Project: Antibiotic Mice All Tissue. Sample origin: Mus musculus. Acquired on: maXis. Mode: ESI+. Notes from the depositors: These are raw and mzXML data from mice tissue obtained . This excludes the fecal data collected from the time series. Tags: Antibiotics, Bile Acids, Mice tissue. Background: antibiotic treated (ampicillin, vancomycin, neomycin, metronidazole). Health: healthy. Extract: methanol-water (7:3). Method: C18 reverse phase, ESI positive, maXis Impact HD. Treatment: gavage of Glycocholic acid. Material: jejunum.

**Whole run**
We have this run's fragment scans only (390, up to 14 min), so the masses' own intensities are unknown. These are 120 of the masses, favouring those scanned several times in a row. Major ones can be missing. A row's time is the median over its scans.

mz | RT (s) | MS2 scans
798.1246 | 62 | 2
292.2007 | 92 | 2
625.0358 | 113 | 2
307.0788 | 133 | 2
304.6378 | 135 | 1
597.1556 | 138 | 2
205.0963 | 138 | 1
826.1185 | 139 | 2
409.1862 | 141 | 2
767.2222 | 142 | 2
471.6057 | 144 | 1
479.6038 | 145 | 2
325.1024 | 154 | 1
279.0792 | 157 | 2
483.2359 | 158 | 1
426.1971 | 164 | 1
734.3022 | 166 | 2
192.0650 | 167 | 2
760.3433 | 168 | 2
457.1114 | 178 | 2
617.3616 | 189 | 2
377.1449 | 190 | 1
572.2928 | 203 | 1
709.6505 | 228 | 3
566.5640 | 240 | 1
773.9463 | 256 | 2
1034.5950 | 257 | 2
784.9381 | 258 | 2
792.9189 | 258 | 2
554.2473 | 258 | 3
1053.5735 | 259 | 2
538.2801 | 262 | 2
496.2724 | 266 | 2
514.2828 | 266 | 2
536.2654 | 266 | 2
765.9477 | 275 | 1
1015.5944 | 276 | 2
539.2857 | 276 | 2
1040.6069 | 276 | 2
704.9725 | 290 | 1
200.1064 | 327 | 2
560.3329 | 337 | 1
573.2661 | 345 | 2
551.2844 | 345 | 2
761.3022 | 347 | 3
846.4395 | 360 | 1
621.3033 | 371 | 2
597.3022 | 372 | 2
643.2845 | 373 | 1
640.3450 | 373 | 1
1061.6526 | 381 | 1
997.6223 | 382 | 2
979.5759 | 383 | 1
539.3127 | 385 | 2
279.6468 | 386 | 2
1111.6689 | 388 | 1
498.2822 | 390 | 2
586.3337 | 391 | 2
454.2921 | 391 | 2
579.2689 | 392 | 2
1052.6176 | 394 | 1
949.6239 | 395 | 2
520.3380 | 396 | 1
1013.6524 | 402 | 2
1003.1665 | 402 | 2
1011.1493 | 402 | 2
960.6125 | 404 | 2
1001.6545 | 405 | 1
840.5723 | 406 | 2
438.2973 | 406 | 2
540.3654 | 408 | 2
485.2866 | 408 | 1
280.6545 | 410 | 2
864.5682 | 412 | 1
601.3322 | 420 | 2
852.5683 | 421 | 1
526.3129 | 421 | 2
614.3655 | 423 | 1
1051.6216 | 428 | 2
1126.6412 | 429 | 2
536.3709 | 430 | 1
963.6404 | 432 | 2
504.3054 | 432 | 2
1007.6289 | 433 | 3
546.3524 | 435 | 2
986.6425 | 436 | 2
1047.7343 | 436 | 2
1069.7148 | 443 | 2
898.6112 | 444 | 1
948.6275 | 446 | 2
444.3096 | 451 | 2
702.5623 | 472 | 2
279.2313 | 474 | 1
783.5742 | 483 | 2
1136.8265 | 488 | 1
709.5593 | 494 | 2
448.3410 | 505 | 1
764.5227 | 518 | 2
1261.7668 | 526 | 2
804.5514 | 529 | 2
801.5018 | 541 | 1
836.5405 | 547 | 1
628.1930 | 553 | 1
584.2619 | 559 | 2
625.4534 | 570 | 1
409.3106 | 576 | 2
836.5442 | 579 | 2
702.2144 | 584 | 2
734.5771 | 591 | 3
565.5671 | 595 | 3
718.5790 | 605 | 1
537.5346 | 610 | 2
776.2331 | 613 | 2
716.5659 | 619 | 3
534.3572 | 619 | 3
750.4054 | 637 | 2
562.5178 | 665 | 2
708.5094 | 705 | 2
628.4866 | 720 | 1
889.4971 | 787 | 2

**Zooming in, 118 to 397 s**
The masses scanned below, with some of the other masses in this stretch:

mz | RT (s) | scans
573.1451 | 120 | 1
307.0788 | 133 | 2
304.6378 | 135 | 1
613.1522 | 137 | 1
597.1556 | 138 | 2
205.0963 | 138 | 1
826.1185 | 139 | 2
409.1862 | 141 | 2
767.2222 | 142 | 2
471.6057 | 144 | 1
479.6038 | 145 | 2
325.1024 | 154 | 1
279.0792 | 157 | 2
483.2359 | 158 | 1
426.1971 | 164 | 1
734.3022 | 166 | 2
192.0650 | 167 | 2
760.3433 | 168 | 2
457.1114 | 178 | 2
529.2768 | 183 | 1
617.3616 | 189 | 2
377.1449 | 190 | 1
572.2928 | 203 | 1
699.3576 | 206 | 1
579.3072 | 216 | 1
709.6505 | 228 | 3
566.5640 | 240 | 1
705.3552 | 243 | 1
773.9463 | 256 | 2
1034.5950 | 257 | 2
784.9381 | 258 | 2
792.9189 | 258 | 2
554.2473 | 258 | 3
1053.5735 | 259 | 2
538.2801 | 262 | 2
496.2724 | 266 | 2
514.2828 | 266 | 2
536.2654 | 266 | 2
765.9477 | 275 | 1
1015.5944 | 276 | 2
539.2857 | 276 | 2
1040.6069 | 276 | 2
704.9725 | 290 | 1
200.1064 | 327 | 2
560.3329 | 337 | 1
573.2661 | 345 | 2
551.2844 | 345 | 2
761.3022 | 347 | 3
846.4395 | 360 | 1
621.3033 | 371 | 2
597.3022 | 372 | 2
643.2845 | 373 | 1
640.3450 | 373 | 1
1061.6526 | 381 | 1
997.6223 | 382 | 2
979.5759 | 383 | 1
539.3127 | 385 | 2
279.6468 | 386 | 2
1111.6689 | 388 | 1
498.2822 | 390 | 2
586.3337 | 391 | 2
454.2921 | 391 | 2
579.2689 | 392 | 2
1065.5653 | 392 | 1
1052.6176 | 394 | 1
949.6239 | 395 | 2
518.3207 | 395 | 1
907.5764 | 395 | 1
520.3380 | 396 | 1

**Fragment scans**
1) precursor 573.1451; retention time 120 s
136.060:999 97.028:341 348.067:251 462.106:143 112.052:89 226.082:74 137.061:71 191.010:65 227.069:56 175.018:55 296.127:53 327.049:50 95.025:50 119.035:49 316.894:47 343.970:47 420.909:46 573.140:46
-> Tentatively Nc1ccn(C2OC(CO)C(O)C2OP(=O)(O)OCC2OC(n3cnc4c(N)ncnc43)C(O)C2O)c(=O)n1 or a related isomer (C19H25N8O11P, [M+H]+). Estimated probability 0.52. Likely class: Pyrimidine nucleotides.
Peaks: m/z 573.140 precursor; m/z 97.028 C5H5O2+

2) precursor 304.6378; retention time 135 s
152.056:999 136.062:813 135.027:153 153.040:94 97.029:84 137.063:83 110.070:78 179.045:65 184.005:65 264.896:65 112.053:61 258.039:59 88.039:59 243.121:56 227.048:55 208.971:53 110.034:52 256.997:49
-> Low-mass fragments fit 97.029 C5H5O2+, 88.039 C3H6NO2+.

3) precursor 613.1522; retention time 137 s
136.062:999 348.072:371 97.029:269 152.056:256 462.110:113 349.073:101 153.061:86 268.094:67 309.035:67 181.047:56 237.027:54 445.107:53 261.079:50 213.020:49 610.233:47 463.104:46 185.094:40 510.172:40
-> Likely formula C20H25N10O11P ([M+H]+, ion C20H26N10O11P+). Estimated probability 0.92. Likely class: Purine nucleotides.
Peaks: m/z 136.062 C5H6N5+; m/z 97.029 C5H5O2+
Structure candidates for C20H25N10O11P [M+H]+, most likely first: Nc1nc2c(ncn2C2OC(CO)C(OP(=O)(O)OCC3OC(n4cnc5c(N)ncnc54)C(O)C3O)C2O)c(=O)[nH]1: 0.14; Nc1nc2c(ncn2C2OC(CO)C(O)C2OP(=O)(O)OCC2OC(n3cnc4c(N)ncnc43)C(O)C2O)c(=O)[nH]1: 0.10; Nc1nc2c(ncn2C2OC(COP(=O)(O)OC3C(CO)OC(n4cnc5c(N)ncnc54)C3O)C(O)C2O)c(=O)[nH]1: 0.08; something else: 0.68

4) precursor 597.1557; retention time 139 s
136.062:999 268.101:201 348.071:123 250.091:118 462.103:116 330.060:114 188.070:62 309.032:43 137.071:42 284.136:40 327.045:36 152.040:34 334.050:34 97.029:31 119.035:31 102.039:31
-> Tentatively Nc1ncnc2c1ncn2C1OC(COP(=O)(O)OC2C(CO)OC(n3cnc4c(N)ncnc43)C2O)C(O)C1O or a related isomer (C20H25N10O10P, [M+H]+). Estimated probability 0.51. Likely class: Purine nucleotides.
Peaks: m/z 136.062 C5H6N5+
Structure candidates for C20H25N10O10P [M+H]+, most likely first: Nc1ncnc2c1ncn2C1OC(COP(=O)(O)OC2C(CO)OC(n3cnc4c(N)ncnc43)C2O)C(O)C1O: 0.36; Nc1ncnc2c1ncn2C1OC(COP(=O)(O)OC2C(O)C(CO)OC2n2cnc3c(N)ncnc32)C(O)C1O: 0.17; Nc1ncnc2c1ncn2C1OC(COP(=O)(O)OCC2OC(n3cnc4c(N)ncnc43)C(O)C2O)C(O)C1O: 0.07; something else: 0.40

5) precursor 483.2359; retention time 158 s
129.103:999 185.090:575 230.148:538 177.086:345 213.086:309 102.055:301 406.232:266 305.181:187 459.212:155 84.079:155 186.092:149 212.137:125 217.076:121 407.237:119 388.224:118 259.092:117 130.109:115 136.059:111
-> Low-mass fragments fit 102.055 C4H8NO2+, 84.079 C5H10N+.

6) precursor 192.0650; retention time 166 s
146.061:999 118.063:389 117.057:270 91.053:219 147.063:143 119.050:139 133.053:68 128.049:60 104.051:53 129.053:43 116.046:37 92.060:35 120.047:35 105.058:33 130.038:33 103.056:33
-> Best ion formula, uncertain: C10H10NO3+. The call may need more than this one scan.

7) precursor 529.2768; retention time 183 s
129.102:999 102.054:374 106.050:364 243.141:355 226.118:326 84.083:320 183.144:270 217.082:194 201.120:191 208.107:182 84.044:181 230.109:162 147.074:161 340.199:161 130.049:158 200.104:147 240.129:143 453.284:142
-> Low-mass fragments fit 130.049 C5H8NO3+, 129.102 C6H13N2O+, 106.050 C3H8NO3+, 102.054 C4H8NO2+, 84.044 C4H6NO+.

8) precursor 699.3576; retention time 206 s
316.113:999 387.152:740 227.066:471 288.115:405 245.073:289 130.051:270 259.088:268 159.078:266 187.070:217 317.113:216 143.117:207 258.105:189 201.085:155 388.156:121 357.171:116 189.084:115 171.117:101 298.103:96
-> Low-mass fragments fit 171.117 C13H15+.

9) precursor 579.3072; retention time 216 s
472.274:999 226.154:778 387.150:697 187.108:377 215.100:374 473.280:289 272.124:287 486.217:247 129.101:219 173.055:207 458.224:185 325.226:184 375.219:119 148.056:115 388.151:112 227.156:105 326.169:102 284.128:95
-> Low-mass fragments fit 173.055 C6H9N2O4+.

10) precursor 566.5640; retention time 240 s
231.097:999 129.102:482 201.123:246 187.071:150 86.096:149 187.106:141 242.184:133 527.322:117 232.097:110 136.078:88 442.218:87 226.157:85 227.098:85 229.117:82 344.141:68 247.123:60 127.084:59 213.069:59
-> Low-mass fragments fit 129.102 C6H13N2O+, 86.096 C5H12N+.

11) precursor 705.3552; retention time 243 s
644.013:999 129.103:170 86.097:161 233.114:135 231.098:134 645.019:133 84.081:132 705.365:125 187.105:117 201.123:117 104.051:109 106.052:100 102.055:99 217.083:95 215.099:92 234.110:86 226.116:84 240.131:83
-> Low-mass fragments fit 102.055 C4H8NO2+, 86.097 C5H12N+, 84.081 C5H10N+.

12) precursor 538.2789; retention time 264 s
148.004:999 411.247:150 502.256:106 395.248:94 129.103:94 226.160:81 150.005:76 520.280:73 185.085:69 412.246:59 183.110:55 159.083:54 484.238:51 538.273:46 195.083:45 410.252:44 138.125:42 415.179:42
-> [M+Na]+ of C26H45NO7S; probably Taurocholic acid, CC(CCC(=O)NCCS(=O)(=O)O)C1CCC2C3C(O)CC4CC(O)CCC4(C)C3CC(O)C12C or a near isomer. Estimated probability 0.89. Likely class: Steroids and steroid derivatives.
Peaks: m/z 538.273 precursor; m/z 415.179 C20H31O7S+; m/z 195.083 C11H15OS+; m/z 159.083 C8H15OS+; m/z 148.004 C2H7NNaO3S+; m/z 138.125 C7H17NNa+
Structure candidates for C26H45NO7S [M+Na]+, most likely first: Taurocholic acid, CC(CCC(=O)NCCS(=O)(=O)O)C1CCC2C3C(O)CC4CC(O)CCC4(C)C3CC(O)C12C: 0.20; taurohyocholic acid, CC(CCC(=O)NCCS(=O)(=O)O)C1CCC2C3C(O)C(O)C4CC(O)CCC4(C)C3CCC12C: 0.13; CC(CCC(=O)NCCS(=O)(=O)O)C1CCC2C3(O)CCC4CC(O)CCC4(C)C3CC(O)C12C: 0.06; something else: 0.61

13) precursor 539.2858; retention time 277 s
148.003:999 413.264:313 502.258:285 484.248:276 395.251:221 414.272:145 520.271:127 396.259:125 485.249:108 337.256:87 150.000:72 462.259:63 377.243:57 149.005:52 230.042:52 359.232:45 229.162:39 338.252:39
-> Best ion formula, uncertain: C26H45NNaO7S+. What was isolated is the M+1 isotope of that ion. Estimated probability 0.51.

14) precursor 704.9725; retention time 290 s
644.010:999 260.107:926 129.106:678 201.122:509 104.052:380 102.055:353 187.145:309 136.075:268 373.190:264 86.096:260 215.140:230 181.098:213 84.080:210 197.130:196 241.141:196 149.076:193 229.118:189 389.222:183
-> Low-mass fragments fit 102.055 C4H8NO2+, 86.096 C5H12N+, 84.080 C5H10N+.

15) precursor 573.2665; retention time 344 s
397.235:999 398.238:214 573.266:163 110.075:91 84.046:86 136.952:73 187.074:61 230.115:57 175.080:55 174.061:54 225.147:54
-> Best ion formula, uncertain: C29H42NaO10+. Estimated probability 0.72.
Peaks: m/z 573.266 precursor; m/z 225.147 C13H21O3+; m/z 187.074 C12H11O2+

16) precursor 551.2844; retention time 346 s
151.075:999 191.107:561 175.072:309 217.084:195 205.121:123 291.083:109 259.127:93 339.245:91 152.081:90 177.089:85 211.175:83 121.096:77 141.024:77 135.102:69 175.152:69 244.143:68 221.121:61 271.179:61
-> Best ion formula, uncertain: C29H43O10+. Another ion of the same compound would help confirm this. Estimated probability 0.85.
Peaks: m/z 217.084 C13H13O3+; m/z 205.121 C13H17O2+; m/z 191.107 C12H15O2+; m/z 151.075 C9H11O2+; m/z 135.102 C6H15O3+

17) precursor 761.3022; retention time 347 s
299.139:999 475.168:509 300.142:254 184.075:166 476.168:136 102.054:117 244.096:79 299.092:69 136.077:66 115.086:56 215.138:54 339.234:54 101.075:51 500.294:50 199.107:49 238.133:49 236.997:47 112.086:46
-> Best ion formula, uncertain: C39H45N4O12+. Estimated probability 0.69.
Peaks: m/z 476.168 C27H26NO7+; m/z 299.139 C17H19N2O3+; m/z 244.096 C14H14NO3+; m/z 238.133 C15H16N3+; m/z 236.997 C5H5N2O9+; m/z 215.138 C10H19N2O3+; m/z 199.107 C9H15N2O3+; m/z 184.075 C12H10NO+; m/z 115.086 C5H11N2O+; m/z 112.086 C5H10N3+; m/z 102.054 C4H8NO2+

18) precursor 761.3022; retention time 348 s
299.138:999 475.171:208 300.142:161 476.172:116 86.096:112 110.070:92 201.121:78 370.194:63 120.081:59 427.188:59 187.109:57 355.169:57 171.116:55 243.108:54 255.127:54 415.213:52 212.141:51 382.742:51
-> Likely formula C39H44N4O12 ([M+H]+, ion C39H45N4O12+). This scan alone may not settle the call. Estimated probability 0.70.
Peaks: m/z 476.172 C20H30NO12+; m/z 370.194 C17H28N3O6+; m/z 299.138 C17H19N2O3+; m/z 255.127 C7H19N4O6+; m/z 212.141 C15H18N+; m/z 201.121 C9H17N2O3+; m/z 171.116 C13H15+; m/z 120.081 C8H10N+; m/z 86.096 C5H12N+
Structure candidates for C39H44N4O12 [M+H]+, most likely first: Bilirubin glucuronide, C=CC1=C(C)C(=Cc2[nH]c(Cc3[nH]c(C=C4NC(=O)C(C)=C4C=C)c(C)c3CCC(=O)O)c(CCC(=O)OC3OC(C(=O)O)C(O)C(O)C3O)c2C)NC1=O: 0.23; mono(glucosyluronic acid)bilirubin, C=CC1=C(C)C(=Cc2[nH]c(Cc3[nH]c(C=C4NC(=O)C(C)=C4C=C)c(C)c3CCC(=O)OC3OC(C(=O)O)C(O)C(O)C3O)c(CCC(=O)O)c2C)NC1=O: 0.10; C=CC1=C(C)C(=Cc2[nH]c(Cc3[nH]c(C=C4NC(=O)C(C)=C4C=C)c(C)c3CCC(=O)O)c(CCC(=O)OC3C(O)OC(C(=O)O)C(O)C3O)c2C)NC1=O: 0.05; something else: 0.62

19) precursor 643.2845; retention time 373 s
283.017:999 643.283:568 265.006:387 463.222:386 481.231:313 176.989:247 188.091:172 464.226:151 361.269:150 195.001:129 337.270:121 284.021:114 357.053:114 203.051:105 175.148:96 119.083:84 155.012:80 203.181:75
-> Tentatively the lipid LPI 20:4 (C29H49O12P, [M+Na]+). Estimated probability 0.54.
Peaks: m/z 643.283 precursor; m/z 481.231 C23H39NaO7P+; m/z 463.222 C23H37NaO6P+; m/z 361.269 C21H38NaO3+; m/z 357.053 C9H19NaO11P+; m/z 283.017 C6H13NaO9P+; m/z 265.006 C6H11NaO8P+; m/z 203.051 C6H12NaO6+; m/z 195.001 C3H9NaO6P+; m/z 175.148 C13H19+

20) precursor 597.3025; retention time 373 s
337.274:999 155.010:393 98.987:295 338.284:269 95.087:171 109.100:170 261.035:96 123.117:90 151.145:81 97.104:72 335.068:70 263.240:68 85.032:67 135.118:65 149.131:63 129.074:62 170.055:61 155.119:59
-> Tentatively the lipid LPI 18:2 (C27H49O12P, [M+H]+). Estimated probability 0.61.
Peaks: m/z 337.274 C21H37O3+; m/z 261.035 C6H14O9P+; m/z 155.010 C3H8O5P+; m/z 149.131 C11H17+; m/z 123.117 C9H15+; m/z 109.100 C8H13+

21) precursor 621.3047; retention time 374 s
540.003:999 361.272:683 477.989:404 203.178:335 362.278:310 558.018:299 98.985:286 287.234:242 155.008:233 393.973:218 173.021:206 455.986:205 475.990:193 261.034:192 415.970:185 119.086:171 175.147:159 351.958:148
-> Appears at about the same time as scan 19, and together they fit one molecule, C29H49O12P, as [M+Na]+ there and [M+H]+ here. The ion is then C29H50O12P+.

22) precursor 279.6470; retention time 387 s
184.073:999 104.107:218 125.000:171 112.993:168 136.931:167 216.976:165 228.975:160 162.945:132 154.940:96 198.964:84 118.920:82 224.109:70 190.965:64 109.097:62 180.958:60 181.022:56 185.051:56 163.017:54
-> Unknown.

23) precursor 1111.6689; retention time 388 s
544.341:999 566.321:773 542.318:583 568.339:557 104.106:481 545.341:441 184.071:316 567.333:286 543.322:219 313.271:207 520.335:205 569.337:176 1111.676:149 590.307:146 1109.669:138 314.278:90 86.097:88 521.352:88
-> Low-mass fragments fit 104.106 C5H14NO+, 86.097 C5H12N+.

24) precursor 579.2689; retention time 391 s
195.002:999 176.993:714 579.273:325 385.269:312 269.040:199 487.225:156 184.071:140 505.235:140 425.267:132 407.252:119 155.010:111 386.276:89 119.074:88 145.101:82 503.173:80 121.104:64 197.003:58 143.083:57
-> Probably LPG 22:6, C28H45O9P, as [M+Na]+. Estimated probability 0.71.
Peaks: m/z 579.273 precursor; m/z 195.002 C3H9NaO6P+; m/z 176.993 C3H7NaO5P+; m/z 145.101 C11H13+

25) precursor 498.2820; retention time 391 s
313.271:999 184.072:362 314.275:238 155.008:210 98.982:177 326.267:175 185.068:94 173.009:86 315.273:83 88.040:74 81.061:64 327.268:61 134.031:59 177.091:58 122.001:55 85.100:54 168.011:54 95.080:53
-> Tentatively the lipid LPS 16:0 (C22H44NO9P, [M+H]+). Estimated probability 0.66.
Peaks: m/z 326.267 C19H36NO3+; m/z 313.271 C19H37O3+; m/z 184.072 C5H15NO4P+; m/z 177.091 C11H13O2+; m/z 122.001 C2H5NO3P+; m/z 88.040 C3H6NO2+; m/z 85.100 C6H13+

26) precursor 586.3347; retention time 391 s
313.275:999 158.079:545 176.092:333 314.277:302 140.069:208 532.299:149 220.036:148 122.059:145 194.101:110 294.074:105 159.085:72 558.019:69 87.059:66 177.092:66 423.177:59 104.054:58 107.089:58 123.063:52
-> Best ion formula, uncertain: C26H53NO11P+. This scan alone may not settle the call. Estimated probability 0.71.
Peaks: m/z 532.299 C26H47NO8P+ (loss of 3 H2O); m/z 313.275 C22H35N+•; m/z 220.036 C7H11NO5P+; m/z 194.101 C7H16NO5+; m/z 176.092 C7H14NO4+; m/z 122.059 C7H8NO+

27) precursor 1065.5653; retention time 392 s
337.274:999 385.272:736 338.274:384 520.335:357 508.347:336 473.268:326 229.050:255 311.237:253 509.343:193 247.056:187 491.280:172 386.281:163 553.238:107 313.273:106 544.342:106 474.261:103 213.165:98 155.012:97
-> No confident match or formula.

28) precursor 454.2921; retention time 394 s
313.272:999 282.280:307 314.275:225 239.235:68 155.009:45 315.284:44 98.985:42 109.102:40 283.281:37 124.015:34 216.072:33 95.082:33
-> LPE 16:0, C21H44NO7P, [M+H]+; lysophosphatidylethanolamine by its class-specific fragments.
Peaks: m/z 313.272 C19H37O3+; m/z 282.280 C18H36NO+; m/z 239.235 C16H31O+; m/z 155.009 C3H8O5P+

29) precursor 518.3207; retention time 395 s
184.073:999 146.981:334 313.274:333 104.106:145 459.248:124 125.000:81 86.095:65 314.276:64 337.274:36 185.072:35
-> Composition C24H50NNaO7P+; not identified further. Estimated probability 1.00. Likely class: Glycerophospholipids.
Peaks: m/z 459.248 C21H41NaO7P+ (loss of C3H9N); m/z 313.274 C19H37O3+; m/z 146.981 C2H5NaO4P+; m/z 104.106 C5H14NO+; m/z 86.095 C5H12N+

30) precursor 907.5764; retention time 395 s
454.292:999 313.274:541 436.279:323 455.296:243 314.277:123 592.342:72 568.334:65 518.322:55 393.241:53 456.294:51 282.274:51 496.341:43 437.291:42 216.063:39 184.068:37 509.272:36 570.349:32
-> Comes out with scan 28, and the two masses fit one molecule, C21H44NO7P, as [M+H]+ there and [2M+H]+ here. That would make the ion C42H89N2O14P2+.
Peaks: m/z 568.334 C23H56NO10P2+; m/z 436.279 C21H43NO6P+

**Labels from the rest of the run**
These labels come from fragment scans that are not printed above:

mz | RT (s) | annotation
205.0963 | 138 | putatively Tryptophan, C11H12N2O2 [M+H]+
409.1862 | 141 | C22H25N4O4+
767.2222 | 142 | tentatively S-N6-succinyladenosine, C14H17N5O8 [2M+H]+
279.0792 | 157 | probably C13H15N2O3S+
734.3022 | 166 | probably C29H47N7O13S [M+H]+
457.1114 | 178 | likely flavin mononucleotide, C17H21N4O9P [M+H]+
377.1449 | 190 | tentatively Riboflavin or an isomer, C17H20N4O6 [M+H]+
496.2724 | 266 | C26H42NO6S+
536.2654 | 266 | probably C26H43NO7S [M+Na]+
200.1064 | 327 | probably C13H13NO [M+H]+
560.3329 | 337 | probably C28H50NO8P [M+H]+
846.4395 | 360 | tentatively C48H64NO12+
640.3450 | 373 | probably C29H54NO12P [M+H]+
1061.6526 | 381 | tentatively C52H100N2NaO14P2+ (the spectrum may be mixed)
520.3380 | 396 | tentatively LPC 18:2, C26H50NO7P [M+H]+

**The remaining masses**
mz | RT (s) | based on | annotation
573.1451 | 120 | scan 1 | tentatively Nc1ccn(C2OC(CO)C(O)C2OP(=O)(O)OCC2OC(n3cnc4c(N)ncnc43)C(O)C2O)c(=O)n1 or an isomer, C19H25N8O11P [M+H]+
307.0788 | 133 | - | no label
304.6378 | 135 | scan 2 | no label
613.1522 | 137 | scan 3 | probably C20H25N10O11P [M+H]+
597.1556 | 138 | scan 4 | tentatively Nc1ncnc2c1ncn2C1OC(COP(=O)(O)OC2C(CO)OC(n3cnc4c(N)ncnc43)C2O)C(O)C1O or an isomer, C20H25N10O10P [M+H]+
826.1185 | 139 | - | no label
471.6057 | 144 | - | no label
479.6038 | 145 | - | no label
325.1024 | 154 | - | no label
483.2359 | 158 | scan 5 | no label
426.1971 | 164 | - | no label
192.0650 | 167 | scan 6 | tentatively C10H10NO3+
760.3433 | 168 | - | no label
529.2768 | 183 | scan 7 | no label
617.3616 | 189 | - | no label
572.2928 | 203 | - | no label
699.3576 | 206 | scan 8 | no label
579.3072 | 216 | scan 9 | no label
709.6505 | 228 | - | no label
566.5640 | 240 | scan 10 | no label
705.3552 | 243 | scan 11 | no label
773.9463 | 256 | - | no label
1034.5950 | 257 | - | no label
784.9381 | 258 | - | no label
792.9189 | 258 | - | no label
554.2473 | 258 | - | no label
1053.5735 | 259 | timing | probably [2M+Na]+ of the molecule that gives 538.2801 (likely Taurocholic acid or an isomer)
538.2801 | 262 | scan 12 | likely Taurocholic acid or an isomer, C26H45NO7S [M+Na]+
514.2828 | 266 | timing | probably [M+H]+ of the molecule that gives 536.2654 (C26H43NO7S)
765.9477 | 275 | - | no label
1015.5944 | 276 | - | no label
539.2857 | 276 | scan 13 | perhaps an isotope peak of C26H45NNaO7S+
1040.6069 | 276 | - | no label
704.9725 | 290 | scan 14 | no label
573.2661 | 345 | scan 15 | tentatively C29H42NaO10+
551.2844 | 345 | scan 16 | tentatively C29H43O10+
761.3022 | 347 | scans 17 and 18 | probably C39H44N4O12 [M+H]+
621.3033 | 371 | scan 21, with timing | probably [M+H]+ of the molecule that gives 643.2845 (tentatively LPI 20:4)
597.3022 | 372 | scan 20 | tentatively LPI 18:2, C27H49O12P [M+H]+
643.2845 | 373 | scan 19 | tentatively LPI 20:4, C29H49O12P [M+Na]+
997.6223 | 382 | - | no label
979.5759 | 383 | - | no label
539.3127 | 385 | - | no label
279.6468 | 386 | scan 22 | no label
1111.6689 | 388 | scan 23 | no label
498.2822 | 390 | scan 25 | tentatively LPS 16:0, C22H44NO9P [M+H]+
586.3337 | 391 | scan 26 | tentatively C26H53NO11P+
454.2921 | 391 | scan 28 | LPE 16:0, C21H44NO7P [M+H]+
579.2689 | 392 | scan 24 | likely LPG 22:6, C28H45O9P [M+Na]+
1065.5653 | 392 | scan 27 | no label
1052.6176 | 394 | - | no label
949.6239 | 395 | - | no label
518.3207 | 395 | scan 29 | C24H50NNaO7P+
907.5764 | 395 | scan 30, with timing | probably [2M+H]+ of the molecule that gives 454.2921 (LPE 16:0)

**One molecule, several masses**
- At 262 s, 2 masses probably come from one molecule, likely Taurocholic acid or an isomer (C26H45NO7S): 538.2801 [M+Na]+ and 1053.5735 [2M+Na]+.
- At 266 s, 2 masses probably come from one molecule, C26H43NO7S: 536.2654 [M+Na]+ and 514.2828 [M+H]+.
- At 373 s, 2 masses probably come from one molecule, tentatively LPI 20:4 (C29H49O12P): 643.2845 [M+Na]+ and 621.3033 [M+H]+.
- At 391 s, 2 masses probably come from one molecule, LPE 16:0 (C21H44NO7P): 454.2921 [M+H]+ and 907.5764 [2M+H]+.